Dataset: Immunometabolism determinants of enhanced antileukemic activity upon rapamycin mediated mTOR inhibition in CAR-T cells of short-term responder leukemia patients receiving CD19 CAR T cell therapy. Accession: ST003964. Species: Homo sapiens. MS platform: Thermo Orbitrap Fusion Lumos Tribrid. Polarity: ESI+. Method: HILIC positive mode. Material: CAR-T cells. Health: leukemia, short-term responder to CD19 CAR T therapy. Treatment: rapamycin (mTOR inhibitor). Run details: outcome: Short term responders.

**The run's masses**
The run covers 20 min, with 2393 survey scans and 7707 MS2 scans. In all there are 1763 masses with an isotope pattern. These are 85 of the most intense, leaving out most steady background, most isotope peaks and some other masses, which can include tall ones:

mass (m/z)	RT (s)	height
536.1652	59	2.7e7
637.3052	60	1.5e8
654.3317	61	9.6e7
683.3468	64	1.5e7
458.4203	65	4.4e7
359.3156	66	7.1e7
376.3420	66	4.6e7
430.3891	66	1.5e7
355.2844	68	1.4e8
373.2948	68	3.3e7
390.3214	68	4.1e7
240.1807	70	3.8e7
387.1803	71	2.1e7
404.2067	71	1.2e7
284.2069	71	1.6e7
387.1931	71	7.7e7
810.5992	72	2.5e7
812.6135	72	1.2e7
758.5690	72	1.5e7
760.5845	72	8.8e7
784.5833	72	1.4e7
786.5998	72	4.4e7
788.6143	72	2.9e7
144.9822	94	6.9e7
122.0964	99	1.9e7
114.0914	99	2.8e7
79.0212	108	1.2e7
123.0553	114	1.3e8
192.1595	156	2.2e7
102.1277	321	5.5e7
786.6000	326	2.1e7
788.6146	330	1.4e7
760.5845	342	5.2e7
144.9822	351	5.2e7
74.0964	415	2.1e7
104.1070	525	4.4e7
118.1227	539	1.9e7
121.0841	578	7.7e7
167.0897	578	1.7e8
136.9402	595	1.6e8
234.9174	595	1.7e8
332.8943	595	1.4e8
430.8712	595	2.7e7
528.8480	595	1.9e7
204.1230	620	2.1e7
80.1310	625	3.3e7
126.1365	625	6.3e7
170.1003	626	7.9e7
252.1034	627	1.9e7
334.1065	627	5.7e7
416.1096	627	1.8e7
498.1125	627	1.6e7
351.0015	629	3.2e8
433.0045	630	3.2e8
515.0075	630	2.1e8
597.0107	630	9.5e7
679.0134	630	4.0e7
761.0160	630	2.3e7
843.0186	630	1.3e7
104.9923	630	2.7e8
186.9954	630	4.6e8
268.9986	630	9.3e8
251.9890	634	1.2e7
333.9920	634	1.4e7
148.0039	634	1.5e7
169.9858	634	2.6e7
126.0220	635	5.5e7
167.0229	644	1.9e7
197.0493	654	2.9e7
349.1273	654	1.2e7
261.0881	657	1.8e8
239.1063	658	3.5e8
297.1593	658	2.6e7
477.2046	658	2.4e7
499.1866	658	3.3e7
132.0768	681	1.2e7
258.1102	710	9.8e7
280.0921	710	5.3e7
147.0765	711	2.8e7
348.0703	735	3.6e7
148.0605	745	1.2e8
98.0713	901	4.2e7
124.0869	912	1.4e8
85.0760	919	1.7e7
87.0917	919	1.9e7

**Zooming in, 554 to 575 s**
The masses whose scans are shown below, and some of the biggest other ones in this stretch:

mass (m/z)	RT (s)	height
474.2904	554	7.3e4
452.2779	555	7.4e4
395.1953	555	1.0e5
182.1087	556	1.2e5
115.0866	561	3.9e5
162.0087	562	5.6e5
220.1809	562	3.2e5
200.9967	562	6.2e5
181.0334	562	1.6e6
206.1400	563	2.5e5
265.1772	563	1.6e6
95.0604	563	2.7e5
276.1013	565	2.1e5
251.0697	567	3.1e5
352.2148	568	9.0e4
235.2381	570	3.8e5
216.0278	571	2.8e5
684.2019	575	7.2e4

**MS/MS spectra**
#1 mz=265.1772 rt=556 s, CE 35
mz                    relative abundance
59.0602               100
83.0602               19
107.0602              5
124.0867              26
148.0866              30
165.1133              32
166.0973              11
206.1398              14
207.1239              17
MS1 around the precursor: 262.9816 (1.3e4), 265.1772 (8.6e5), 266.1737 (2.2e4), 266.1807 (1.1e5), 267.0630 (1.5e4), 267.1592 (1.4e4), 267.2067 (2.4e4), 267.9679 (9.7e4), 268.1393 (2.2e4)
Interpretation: Low-mass fragments fit 166.0973 C8H12N3O+, 165.1133 C8H13N4+, 148.0866 C8H10N3+, 124.0867 C6H10N3+, 59.0602 C2H7N2+. Tentative formulas, best first: C12H21N6O+, score 0.66. If right, neutral C12H20N6O, [M+H]+. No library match.

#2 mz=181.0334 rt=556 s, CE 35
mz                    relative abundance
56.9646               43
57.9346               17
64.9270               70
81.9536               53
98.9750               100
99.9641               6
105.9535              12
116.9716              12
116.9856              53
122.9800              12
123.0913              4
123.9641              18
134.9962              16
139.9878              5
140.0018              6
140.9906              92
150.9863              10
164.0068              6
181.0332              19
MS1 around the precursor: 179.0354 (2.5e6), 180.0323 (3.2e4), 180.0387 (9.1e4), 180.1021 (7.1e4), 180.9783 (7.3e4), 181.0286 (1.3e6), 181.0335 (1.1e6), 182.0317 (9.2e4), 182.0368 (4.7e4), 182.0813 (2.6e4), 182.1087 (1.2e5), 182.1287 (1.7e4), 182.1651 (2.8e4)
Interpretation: Likely inorganic or metal-containing ion. (p = 0.80) The spectrum may be mixed.

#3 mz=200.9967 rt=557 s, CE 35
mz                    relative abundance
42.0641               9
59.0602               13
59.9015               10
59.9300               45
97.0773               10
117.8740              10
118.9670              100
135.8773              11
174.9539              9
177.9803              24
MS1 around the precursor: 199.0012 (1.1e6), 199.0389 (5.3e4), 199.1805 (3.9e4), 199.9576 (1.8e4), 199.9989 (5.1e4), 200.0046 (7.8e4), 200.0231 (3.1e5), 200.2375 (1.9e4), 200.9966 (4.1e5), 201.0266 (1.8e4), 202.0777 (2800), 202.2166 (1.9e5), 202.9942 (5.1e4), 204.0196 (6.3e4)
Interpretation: Likely inorganic or metal-containing ion. (p = 0.80)

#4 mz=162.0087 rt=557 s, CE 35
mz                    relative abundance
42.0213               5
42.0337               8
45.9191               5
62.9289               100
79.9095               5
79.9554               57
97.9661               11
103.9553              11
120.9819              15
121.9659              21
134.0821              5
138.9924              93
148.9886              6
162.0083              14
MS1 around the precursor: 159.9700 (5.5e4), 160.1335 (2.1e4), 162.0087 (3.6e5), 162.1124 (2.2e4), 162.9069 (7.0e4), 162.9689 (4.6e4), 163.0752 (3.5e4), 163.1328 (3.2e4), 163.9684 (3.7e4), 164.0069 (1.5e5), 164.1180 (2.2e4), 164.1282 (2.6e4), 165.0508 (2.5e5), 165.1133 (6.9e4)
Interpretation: Likely inorganic or metal-containing ion. (p = 0.80)

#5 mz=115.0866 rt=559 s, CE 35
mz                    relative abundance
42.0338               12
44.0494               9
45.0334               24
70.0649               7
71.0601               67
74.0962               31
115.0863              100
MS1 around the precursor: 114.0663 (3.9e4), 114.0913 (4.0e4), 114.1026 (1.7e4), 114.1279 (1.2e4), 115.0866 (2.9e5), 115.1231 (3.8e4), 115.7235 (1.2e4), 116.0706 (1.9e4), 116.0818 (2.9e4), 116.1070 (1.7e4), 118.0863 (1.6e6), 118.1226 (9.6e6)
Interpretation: Precursor loses CH3NO to 70.0649. Tentatively 2-(4,5-dihydro-1H-imidazol-3-ium-3-yl)ethanol, OCC[N+]1=CNCC1 (C5H10N2O, [M+H]+). (p = 0.50).
Ranked candidates for C5H11N2O [M+H]+: 2-(4,5-dihydro-1H-imidazol-3-ium-3-yl)ethanol, OCC[N+]1=CNCC1, p=0.50; none of these, p=0.50

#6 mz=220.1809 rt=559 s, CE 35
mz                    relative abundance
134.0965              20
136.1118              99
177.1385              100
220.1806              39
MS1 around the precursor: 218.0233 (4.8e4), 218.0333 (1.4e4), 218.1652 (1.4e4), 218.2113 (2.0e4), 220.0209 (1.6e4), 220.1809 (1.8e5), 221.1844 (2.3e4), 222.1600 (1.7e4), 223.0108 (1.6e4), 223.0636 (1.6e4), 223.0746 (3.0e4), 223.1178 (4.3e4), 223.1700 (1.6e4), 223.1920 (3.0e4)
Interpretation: C13H22N3+; most likely C13H21N3 as [M+H]+. No structure assigned. (p = 0.78).
Ranked candidates for C13H21N3 [M+H]+: CN1CCc2c(c3c(n2C)CCN(C)C3)C1, p=0.14; 4-(1,3-dimethylimidazolidin-2-yl)-N,N-dimethylaniline, CN(C)c1ccc(C2N(C)CCN2C)cc1, p=0.06; none of these, p=0.80

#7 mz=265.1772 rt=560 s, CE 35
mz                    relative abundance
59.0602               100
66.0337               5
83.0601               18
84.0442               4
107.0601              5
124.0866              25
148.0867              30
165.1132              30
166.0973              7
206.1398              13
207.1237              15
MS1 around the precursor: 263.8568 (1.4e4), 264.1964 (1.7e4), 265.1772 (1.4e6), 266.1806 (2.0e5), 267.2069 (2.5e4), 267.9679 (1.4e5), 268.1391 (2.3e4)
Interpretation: Low-mass fragments fit 166.0973 C8H12N3O+, 165.1132 C8H13N4+, 148.0867 C8H10N3+, 124.0866 C6H10N3+, 59.0602 C2H7N2+. Tentative formulas, best first: C12H21N6O+, score 0.66. If right, neutral C12H20N6O, [M+H]+. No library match.

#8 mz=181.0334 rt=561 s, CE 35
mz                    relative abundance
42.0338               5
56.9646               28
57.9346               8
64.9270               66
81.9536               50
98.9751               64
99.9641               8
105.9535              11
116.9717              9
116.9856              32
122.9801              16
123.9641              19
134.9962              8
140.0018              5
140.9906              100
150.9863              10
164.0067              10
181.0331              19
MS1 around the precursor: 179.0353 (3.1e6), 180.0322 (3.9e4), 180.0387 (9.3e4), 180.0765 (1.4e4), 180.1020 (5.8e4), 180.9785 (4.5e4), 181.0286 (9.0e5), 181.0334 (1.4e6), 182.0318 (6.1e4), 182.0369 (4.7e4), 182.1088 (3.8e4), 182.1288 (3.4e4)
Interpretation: Likely inorganic or metal-containing ion. (p = 0.80)

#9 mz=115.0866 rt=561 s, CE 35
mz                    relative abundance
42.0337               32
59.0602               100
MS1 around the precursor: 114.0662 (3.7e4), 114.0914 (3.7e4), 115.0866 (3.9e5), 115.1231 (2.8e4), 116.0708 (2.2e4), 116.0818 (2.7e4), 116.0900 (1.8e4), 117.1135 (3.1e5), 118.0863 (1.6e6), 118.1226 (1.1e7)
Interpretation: C5H11N2O+; most likely C5H10N2O as [M+H]+. No structure assigned. (p = 0.84)

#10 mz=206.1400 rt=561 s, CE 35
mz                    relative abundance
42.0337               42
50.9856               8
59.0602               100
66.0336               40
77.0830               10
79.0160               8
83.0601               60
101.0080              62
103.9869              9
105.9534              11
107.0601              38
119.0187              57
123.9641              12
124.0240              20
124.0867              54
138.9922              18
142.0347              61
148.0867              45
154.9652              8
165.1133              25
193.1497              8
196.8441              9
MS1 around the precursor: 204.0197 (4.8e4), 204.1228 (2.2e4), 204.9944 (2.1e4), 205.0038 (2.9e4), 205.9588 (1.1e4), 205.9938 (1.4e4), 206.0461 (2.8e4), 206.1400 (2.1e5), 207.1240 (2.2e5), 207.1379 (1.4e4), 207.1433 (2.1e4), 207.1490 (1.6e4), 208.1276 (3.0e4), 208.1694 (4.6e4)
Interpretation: Tentative composition C10H16N5+. This spectrum alone may not be enough to confirm it. (p = 0.79)

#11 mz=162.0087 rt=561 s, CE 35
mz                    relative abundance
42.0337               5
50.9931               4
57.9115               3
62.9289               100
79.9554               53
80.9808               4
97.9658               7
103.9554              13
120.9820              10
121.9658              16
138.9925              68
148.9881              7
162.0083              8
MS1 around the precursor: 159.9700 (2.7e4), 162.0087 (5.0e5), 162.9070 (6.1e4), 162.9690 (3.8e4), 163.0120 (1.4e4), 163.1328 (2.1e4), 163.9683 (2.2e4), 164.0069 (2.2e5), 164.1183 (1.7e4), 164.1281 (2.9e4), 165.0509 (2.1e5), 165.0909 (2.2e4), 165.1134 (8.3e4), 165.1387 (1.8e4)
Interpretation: Likely inorganic or metal-containing ion. (p = 0.80)

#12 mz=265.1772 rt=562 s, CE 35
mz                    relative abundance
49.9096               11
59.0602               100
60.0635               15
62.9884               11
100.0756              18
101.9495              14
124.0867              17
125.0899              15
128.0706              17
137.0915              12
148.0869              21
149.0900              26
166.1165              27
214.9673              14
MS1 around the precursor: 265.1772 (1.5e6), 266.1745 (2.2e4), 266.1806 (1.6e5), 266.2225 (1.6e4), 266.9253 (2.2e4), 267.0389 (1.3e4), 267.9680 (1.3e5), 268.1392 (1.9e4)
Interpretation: Low-mass fragments fit 148.0869 C8H10N3+, 124.0867 C6H10N3+, 100.0756 C5H10NO+, 59.0602 C2H7N2+. Tentative formulas, best first: C12H21N6O+, score 0.18. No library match.

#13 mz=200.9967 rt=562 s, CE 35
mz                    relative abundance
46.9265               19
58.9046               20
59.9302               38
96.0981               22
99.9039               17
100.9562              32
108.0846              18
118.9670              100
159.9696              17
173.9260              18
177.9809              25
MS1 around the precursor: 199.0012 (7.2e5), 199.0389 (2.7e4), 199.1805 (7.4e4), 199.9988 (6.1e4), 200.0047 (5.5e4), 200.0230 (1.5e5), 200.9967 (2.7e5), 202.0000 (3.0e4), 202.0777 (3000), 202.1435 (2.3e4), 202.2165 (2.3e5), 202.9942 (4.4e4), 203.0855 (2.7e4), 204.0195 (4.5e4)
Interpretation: Likely inorganic or metal-containing ion. (p = 0.80)

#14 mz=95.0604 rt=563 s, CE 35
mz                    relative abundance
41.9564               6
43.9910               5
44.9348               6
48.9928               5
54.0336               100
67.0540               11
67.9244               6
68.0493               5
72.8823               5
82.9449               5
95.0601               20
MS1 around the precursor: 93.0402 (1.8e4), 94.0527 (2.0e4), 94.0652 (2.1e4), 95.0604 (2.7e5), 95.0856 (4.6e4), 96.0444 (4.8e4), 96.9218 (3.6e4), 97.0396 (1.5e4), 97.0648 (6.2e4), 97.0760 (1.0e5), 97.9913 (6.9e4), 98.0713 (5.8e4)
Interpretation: Composition C5H7N2+; not identified further. A better scan would help confirm this. (p = 0.97)

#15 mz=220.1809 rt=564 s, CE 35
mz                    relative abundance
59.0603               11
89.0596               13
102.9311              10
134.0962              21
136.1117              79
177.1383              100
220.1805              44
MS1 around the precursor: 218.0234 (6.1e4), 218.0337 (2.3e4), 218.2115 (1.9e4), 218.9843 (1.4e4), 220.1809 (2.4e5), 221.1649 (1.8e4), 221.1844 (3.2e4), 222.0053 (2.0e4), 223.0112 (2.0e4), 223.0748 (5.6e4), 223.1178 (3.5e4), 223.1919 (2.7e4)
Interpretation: C13H22N3+; most likely C13H21N3 as [M+H]+. No structure assigned. (p = 0.78).
Ranked candidates for C13H21N3 [M+H]+: CN1CCc2c(c3c(n2C)CCN(C)C3)C1, p=0.14; 4-(1,3-dimethylimidazolidin-2-yl)-N,N-dimethylaniline, CN(C)c1ccc(C2N(C)CCN2C)cc1, p=0.06; none of these, p=0.80

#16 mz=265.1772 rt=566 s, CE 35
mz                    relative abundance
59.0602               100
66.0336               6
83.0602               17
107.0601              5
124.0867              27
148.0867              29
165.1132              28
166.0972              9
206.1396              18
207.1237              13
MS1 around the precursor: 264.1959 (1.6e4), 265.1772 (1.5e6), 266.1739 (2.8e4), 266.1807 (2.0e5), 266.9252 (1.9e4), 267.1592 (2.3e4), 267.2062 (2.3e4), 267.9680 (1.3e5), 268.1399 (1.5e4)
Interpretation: Low-mass fragments fit 166.0972 C8H12N3O+, 165.1132 C8H13N4+, 148.0867 C8H10N3+, 124.0867 C6H10N3+, 59.0602 C2H7N2+. Tentative formulas, best first: C12H21N6O+, score 0.66. If right, neutral C12H20N6O, [M+H]+. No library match.

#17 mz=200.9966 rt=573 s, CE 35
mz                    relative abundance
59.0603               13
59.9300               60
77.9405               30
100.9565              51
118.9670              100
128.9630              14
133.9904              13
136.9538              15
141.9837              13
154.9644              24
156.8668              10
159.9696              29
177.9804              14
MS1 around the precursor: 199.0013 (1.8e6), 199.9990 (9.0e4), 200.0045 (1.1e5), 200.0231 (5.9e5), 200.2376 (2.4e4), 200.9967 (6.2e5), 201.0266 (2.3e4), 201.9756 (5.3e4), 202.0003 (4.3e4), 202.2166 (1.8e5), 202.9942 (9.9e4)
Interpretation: Likely inorganic or metal-containing ion. (p = 0.80)

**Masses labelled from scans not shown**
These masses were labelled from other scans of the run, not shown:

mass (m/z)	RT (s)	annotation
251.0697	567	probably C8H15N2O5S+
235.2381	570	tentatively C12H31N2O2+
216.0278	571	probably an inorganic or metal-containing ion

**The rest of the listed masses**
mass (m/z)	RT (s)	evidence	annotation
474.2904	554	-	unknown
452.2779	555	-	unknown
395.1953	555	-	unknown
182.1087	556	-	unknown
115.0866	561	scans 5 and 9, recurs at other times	tentatively 2-(4,5-dihydro-1H-imidazol-3-ium-3-yl)ethanol, C5H10N2O [M+H]+ (perhaps background, or a peak's tail)
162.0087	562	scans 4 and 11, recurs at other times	probably an inorganic or metal-containing ion (perhaps background, or a peak's tail)
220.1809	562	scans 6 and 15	probably C13H21N3 [M+H]+
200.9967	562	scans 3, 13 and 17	probably an inorganic or metal-containing ion
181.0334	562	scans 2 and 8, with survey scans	probably an isotope peak of 179.0353
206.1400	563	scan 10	tentatively C10H16N5+
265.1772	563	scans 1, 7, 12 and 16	unknown
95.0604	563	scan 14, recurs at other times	probably C5H7N2+ (perhaps background, or a peak's tail)
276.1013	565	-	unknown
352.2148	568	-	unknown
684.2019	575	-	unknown